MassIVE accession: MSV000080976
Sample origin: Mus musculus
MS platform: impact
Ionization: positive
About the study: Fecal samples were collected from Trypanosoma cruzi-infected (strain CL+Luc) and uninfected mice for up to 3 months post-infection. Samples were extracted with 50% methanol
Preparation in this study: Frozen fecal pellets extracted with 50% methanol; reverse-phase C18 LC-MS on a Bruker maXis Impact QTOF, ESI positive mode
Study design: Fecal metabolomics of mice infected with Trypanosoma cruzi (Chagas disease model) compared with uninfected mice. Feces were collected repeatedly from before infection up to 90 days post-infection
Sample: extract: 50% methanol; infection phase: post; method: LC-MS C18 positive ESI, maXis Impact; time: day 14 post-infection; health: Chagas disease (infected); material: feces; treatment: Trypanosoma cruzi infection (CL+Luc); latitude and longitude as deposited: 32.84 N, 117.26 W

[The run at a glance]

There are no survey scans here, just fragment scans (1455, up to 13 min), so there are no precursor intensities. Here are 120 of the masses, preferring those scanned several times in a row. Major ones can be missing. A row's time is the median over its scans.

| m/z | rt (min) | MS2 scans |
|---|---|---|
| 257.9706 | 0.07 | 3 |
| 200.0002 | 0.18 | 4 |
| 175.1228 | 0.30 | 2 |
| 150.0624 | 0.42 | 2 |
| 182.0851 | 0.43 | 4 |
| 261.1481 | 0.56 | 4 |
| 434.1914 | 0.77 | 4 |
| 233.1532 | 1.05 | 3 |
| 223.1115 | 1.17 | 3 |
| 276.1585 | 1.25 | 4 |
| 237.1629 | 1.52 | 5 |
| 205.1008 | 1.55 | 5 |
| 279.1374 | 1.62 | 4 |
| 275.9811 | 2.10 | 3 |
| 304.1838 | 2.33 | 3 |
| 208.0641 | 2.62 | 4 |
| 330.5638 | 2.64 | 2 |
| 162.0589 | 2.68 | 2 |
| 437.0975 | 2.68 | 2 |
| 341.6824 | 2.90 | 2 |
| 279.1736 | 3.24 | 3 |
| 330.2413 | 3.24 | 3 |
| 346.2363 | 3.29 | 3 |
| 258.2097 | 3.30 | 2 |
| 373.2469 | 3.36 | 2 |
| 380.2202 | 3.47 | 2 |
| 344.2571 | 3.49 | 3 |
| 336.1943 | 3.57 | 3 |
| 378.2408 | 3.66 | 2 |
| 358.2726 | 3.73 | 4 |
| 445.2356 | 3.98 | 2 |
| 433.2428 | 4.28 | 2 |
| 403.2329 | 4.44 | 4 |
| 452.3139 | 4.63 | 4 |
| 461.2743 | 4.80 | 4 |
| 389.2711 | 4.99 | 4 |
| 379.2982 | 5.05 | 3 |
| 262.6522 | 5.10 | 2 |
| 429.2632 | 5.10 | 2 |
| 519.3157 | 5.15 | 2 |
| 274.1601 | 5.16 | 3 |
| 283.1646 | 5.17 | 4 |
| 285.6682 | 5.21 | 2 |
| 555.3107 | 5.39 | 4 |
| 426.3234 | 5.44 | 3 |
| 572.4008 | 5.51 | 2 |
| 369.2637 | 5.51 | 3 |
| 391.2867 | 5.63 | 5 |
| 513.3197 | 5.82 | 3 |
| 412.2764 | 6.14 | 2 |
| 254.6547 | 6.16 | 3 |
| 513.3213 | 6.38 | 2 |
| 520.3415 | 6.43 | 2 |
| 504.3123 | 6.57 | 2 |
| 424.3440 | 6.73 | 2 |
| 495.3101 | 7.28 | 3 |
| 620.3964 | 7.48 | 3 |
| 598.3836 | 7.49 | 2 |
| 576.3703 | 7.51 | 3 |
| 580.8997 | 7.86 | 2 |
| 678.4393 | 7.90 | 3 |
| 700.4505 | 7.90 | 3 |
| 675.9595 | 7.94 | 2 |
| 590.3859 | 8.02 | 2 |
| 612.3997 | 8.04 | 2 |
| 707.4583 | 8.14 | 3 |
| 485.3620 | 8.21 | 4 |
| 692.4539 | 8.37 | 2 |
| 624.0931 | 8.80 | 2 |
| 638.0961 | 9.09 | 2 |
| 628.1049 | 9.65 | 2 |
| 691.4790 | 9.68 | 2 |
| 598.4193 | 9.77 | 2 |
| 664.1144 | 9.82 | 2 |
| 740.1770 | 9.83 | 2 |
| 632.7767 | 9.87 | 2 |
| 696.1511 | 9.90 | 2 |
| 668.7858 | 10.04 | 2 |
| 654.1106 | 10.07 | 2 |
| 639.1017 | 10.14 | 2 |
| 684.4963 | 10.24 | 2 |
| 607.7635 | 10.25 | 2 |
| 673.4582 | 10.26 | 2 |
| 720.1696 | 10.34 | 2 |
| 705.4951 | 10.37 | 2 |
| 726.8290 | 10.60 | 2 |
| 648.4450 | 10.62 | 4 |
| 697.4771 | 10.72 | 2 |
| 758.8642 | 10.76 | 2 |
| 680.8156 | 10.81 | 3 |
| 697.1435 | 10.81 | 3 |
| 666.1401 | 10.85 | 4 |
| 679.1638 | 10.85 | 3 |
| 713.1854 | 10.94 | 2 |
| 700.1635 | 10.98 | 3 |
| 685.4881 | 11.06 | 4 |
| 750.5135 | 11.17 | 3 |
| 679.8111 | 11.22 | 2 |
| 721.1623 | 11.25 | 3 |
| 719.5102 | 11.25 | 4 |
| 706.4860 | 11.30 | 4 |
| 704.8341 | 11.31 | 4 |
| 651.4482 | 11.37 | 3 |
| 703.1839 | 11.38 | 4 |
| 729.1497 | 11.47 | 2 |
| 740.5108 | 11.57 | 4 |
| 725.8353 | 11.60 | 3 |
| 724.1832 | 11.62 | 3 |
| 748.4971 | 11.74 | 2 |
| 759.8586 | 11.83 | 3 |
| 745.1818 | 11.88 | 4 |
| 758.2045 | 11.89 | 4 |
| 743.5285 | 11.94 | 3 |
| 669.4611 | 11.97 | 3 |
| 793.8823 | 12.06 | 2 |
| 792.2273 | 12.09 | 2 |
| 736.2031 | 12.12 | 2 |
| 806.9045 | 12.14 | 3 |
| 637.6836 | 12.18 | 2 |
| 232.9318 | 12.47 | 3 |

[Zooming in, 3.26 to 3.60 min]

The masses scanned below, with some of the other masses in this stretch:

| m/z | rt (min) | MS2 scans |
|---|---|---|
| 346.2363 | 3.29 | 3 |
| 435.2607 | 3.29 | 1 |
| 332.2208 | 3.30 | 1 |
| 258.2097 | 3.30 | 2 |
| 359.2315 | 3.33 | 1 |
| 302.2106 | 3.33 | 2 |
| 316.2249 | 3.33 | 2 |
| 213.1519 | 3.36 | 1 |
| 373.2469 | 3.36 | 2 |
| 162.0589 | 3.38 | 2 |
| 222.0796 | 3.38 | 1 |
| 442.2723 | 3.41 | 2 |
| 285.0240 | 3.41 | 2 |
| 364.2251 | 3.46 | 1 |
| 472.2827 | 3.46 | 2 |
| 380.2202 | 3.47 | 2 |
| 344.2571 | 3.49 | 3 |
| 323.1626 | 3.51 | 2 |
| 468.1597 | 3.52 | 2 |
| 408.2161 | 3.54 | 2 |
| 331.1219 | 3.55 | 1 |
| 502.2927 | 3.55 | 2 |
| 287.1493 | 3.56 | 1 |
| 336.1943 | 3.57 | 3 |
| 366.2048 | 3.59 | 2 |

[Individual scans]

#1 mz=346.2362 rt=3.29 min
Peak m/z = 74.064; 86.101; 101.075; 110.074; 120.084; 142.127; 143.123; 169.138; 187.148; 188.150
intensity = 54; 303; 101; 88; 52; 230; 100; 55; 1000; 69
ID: C16H32N3O5+; most likely C16H31N3O5 as [M+H]+. No structure assigned. A better scan would help confirm this. (p = 0.80).
Peaks: 187.148: C14H19+

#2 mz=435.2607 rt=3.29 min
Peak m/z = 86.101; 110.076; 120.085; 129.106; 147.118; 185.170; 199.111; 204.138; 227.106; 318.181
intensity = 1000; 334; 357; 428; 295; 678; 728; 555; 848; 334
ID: Best ion formula, uncertain: C22H35N4O5+. This ion alone may not settle the call.

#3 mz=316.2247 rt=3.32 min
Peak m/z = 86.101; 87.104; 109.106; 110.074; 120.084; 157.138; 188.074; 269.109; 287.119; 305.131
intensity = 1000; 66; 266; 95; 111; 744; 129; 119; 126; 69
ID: C15H30N3O4+; most likely C15H29N3O4 as [M+H]+. No structure assigned. Some main peaks are unassigned, so the spectrum may be mixed.

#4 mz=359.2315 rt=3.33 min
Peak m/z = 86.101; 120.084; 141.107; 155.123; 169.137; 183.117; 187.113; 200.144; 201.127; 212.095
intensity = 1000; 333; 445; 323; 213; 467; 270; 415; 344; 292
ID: Best ion formula, uncertain: C16H31N4O5+. A better scan would help confirm this. Some main peaks are unassigned, so the spectrum may be mixed.

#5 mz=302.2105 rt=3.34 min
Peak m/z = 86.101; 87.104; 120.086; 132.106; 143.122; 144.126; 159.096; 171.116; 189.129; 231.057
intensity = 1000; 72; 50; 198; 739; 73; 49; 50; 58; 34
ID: Best ion formula, uncertain: C14H28N3O4+. Some main peaks are unassigned, so the spectrum may be mixed.

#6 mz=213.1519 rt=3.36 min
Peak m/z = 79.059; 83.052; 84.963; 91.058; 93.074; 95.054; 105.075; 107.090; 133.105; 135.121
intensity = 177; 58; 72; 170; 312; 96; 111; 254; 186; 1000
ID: Best ion formula, uncertain: C12H21O3+. A better scan would help confirm this. Some main peaks are unassigned, so the spectrum may be mixed.

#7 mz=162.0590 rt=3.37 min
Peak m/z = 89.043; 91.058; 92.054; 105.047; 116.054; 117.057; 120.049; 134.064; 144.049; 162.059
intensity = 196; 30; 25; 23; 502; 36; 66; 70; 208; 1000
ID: C6H12NO2S+; most likely C6H11NO2S as [M+H]+. No structure assigned. (p = 0.72).
Peaks: 89.043: C4H9S+ loss of C2H3NO2; 91.058: C4H11S+ loss of C2HNO2; 92.054: C3H10NS+ loss of C3H2O2; 116.054: C5H10NS+ loss of CH2O2; 120.049: C4H10NOS+ loss of C2H2O; 134.064: C5H12NOS+ loss of CO; 144.049: C6H10NOS+ loss of H2O; 162.059: C6H12NO2S+ precursor

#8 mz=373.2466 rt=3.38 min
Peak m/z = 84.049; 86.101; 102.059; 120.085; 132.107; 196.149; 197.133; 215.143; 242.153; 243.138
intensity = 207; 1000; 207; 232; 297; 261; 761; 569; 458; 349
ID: C17H33N4O5+; most likely C17H32N4O5 as [M+H]+. No structure assigned. (p = 0.89).
Peaks: 197.133: C15H17+

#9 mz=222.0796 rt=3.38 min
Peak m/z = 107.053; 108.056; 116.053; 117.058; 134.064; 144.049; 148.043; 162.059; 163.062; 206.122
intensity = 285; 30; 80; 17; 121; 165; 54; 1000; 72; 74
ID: C8H16NO4S+; most likely C8H15NO4S as [M+H]+. No structure assigned. (p = 0.80).
Peaks: 107.053: C4H11OS+; 116.053: C5H10NS+; 134.064: C5H12NOS+ loss of C3H4O3; 144.049: C6H10NOS+ loss of C2H6O3; 148.043: C5H10NO2S+ loss of C3H6O2; 162.059: C6H12NO2S+ loss of C2H4O2

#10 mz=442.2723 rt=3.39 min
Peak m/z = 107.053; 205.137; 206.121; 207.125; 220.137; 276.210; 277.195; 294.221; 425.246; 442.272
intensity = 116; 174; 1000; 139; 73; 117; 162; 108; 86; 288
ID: C25H36N3O4+; most likely C25H35N3O4 as [M+H]+. No structure assigned. Some main peaks are unassigned, so the spectrum may be mixed.

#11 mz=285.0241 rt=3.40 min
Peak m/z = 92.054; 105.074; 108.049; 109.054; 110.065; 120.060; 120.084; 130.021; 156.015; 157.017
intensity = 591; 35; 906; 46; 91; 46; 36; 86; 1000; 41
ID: Likely Sulfachloropyridazine, Nc1ccc(S(=O)(=O)Nc2ccc(Cl)nn2)cc1 (C10H9ClN4O2S, [M+H]+).

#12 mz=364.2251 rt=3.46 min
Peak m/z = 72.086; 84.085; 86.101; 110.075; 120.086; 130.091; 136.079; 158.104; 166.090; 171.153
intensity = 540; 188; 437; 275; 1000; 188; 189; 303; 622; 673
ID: Best ion formula, uncertain: C19H30N3O4+. Some main peaks are unassigned, so the spectrum may be mixed.

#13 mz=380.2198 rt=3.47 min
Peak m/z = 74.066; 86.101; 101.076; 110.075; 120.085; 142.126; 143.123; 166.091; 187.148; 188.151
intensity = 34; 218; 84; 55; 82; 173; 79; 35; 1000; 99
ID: Tentatively Thr-Ile-Phe, CCC(C)C(NC(=O)C(N)C(C)O)C(=O)NC(Cc1ccccc1)C(=O)O or a related isomer (C19H29N3O5, [M+H]+). A better scan would help confirm this. (p = 0.52).
Chance of each structure for C19H29N3O5 [M+H]+: Thr-Ile-Phe, CCC(C)C(NC(=O)C(N)C(C)O)C(=O)NC(Cc1ccccc1)C(=O)O 7%; Ile-Thr-Phe, CCC(C)C(N)C(=O)NC(C(=O)NC(Cc1ccccc1)C(=O)O)C(C)O 4%; Leu-Thr-Phe, CC(C)CC(N)C(=O)NC(C(=O)NC(Cc1ccccc1)C(=O)O)C(C)O 4%; Thr-Leu-Phe, CC(C)CC(NC(=O)C(N)C(C)O)C(=O)NC(Cc1ccccc1)C(=O)O 3%; none of these 82%
Peaks: 187.148: C14H19+

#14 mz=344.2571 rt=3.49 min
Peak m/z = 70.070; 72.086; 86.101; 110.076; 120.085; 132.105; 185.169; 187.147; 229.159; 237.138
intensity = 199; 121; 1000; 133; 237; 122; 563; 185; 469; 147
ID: Best ion formula, uncertain: C17H34N3O4+. A better scan would help confirm this. Some main peaks are unassigned, so the spectrum may be mixed.

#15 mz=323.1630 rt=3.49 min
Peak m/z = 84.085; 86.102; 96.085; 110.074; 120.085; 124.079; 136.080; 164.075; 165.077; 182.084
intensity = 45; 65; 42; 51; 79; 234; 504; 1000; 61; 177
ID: Best ion formula, uncertain: C16H23N2O5+. Some main peaks are unassigned, so the spectrum may be mixed.

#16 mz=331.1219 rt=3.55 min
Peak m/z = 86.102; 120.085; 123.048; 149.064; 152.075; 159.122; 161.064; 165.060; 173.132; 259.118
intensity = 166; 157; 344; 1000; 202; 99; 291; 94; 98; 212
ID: Ranked ion formulas (unconfirmed): C16H19N4O2S+ 0.13.

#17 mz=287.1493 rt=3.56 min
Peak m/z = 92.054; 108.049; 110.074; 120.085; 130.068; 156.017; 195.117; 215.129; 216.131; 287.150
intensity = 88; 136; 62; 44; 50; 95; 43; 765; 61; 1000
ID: C12H24NaO6+; most likely C12H24O6 as [M+Na]+. No structure assigned. (p = 0.84). Likely class: Carboxylic acids and derivatives. A better scan would help confirm this.
Chance of each structure for C12H24O6 [M+Na]+: 3-[2-[2-(2-propoxyethoxy)ethoxy]ethoxy]propanoic acid, CCCOCCOCCOCCOCCC(=O)O 39%; none of these 61%

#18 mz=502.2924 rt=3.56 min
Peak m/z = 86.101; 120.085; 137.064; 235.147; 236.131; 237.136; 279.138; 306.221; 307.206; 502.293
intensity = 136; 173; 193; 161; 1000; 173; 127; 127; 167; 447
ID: C27H40N3O6+; most likely C27H39N3O6 as [M+H]+. No structure assigned. (p = 0.77).
Chance of each structure for C27H39N3O6 [M+H]+: COc1cc(CCC(=O)NCCCCNCCCNC(=O)CCc2ccc(O)c(OC)c2)ccc1O (in silico) 7%; COc1cc(CCC(=O)NCCCCN(CCCN)C(=O)CCc2ccc(O)c(OC)c2)ccc1O (in silico) 4%; COc1ccc(CCC(=O)NCCCCNCCCNC(=O)CCc2ccc(OC)c(O)c2)cc1O (in silico) 3%; none of these 86%
Peaks: 236.131: C13H18NO3+; 502.293: C27H40N3O6+ precursor

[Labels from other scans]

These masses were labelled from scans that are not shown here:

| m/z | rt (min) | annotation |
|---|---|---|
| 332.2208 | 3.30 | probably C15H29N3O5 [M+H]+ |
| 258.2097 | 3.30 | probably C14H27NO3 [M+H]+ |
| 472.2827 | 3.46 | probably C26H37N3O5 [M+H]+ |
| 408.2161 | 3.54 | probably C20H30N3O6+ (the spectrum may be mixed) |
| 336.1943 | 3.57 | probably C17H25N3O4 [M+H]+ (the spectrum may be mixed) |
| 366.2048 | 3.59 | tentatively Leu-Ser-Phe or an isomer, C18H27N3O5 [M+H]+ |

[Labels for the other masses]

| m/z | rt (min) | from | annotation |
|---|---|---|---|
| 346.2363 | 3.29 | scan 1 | probably C16H31N3O5 [M+H]+ |
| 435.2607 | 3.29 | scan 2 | tentatively C22H35N4O5+ |
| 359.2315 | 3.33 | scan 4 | tentatively C16H31N4O5+ (the spectrum may be mixed) |
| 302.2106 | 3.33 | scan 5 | tentatively C14H28N3O4+ (the spectrum may be mixed) |
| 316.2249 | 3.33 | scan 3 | probably C15H29N3O4 [M+H]+ (the spectrum may be mixed) |
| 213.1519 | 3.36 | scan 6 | tentatively C12H21O3+ (the spectrum may be mixed) |
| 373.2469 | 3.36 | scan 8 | probably C17H32N4O5 [M+H]+ |
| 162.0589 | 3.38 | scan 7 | probably C6H11NO2S [M+H]+ |
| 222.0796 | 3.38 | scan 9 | probably C8H15NO4S [M+H]+ |
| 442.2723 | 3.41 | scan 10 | probably C25H35N3O4 [M+H]+ (the spectrum may be mixed) |
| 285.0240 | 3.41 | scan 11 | likely Sulfachloropyridazine, C10H9ClN4O2S [M+H]+, often an added standard |
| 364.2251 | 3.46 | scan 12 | tentatively C19H30N3O4+ (the spectrum may be mixed) |
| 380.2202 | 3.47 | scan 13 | tentatively Thr-Ile-Phe or an isomer, C19H29N3O5 [M+H]+ |
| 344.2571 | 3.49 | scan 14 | tentatively C17H34N3O4+ (the spectrum may be mixed) |
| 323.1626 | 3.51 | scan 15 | tentatively C16H23N2O5+ (the spectrum may be mixed) |
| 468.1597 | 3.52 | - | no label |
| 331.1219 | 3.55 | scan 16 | no label |
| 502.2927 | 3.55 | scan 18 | probably C27H39N3O6 [M+H]+ |
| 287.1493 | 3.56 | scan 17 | probably C12H24O6 [M+Na]+ |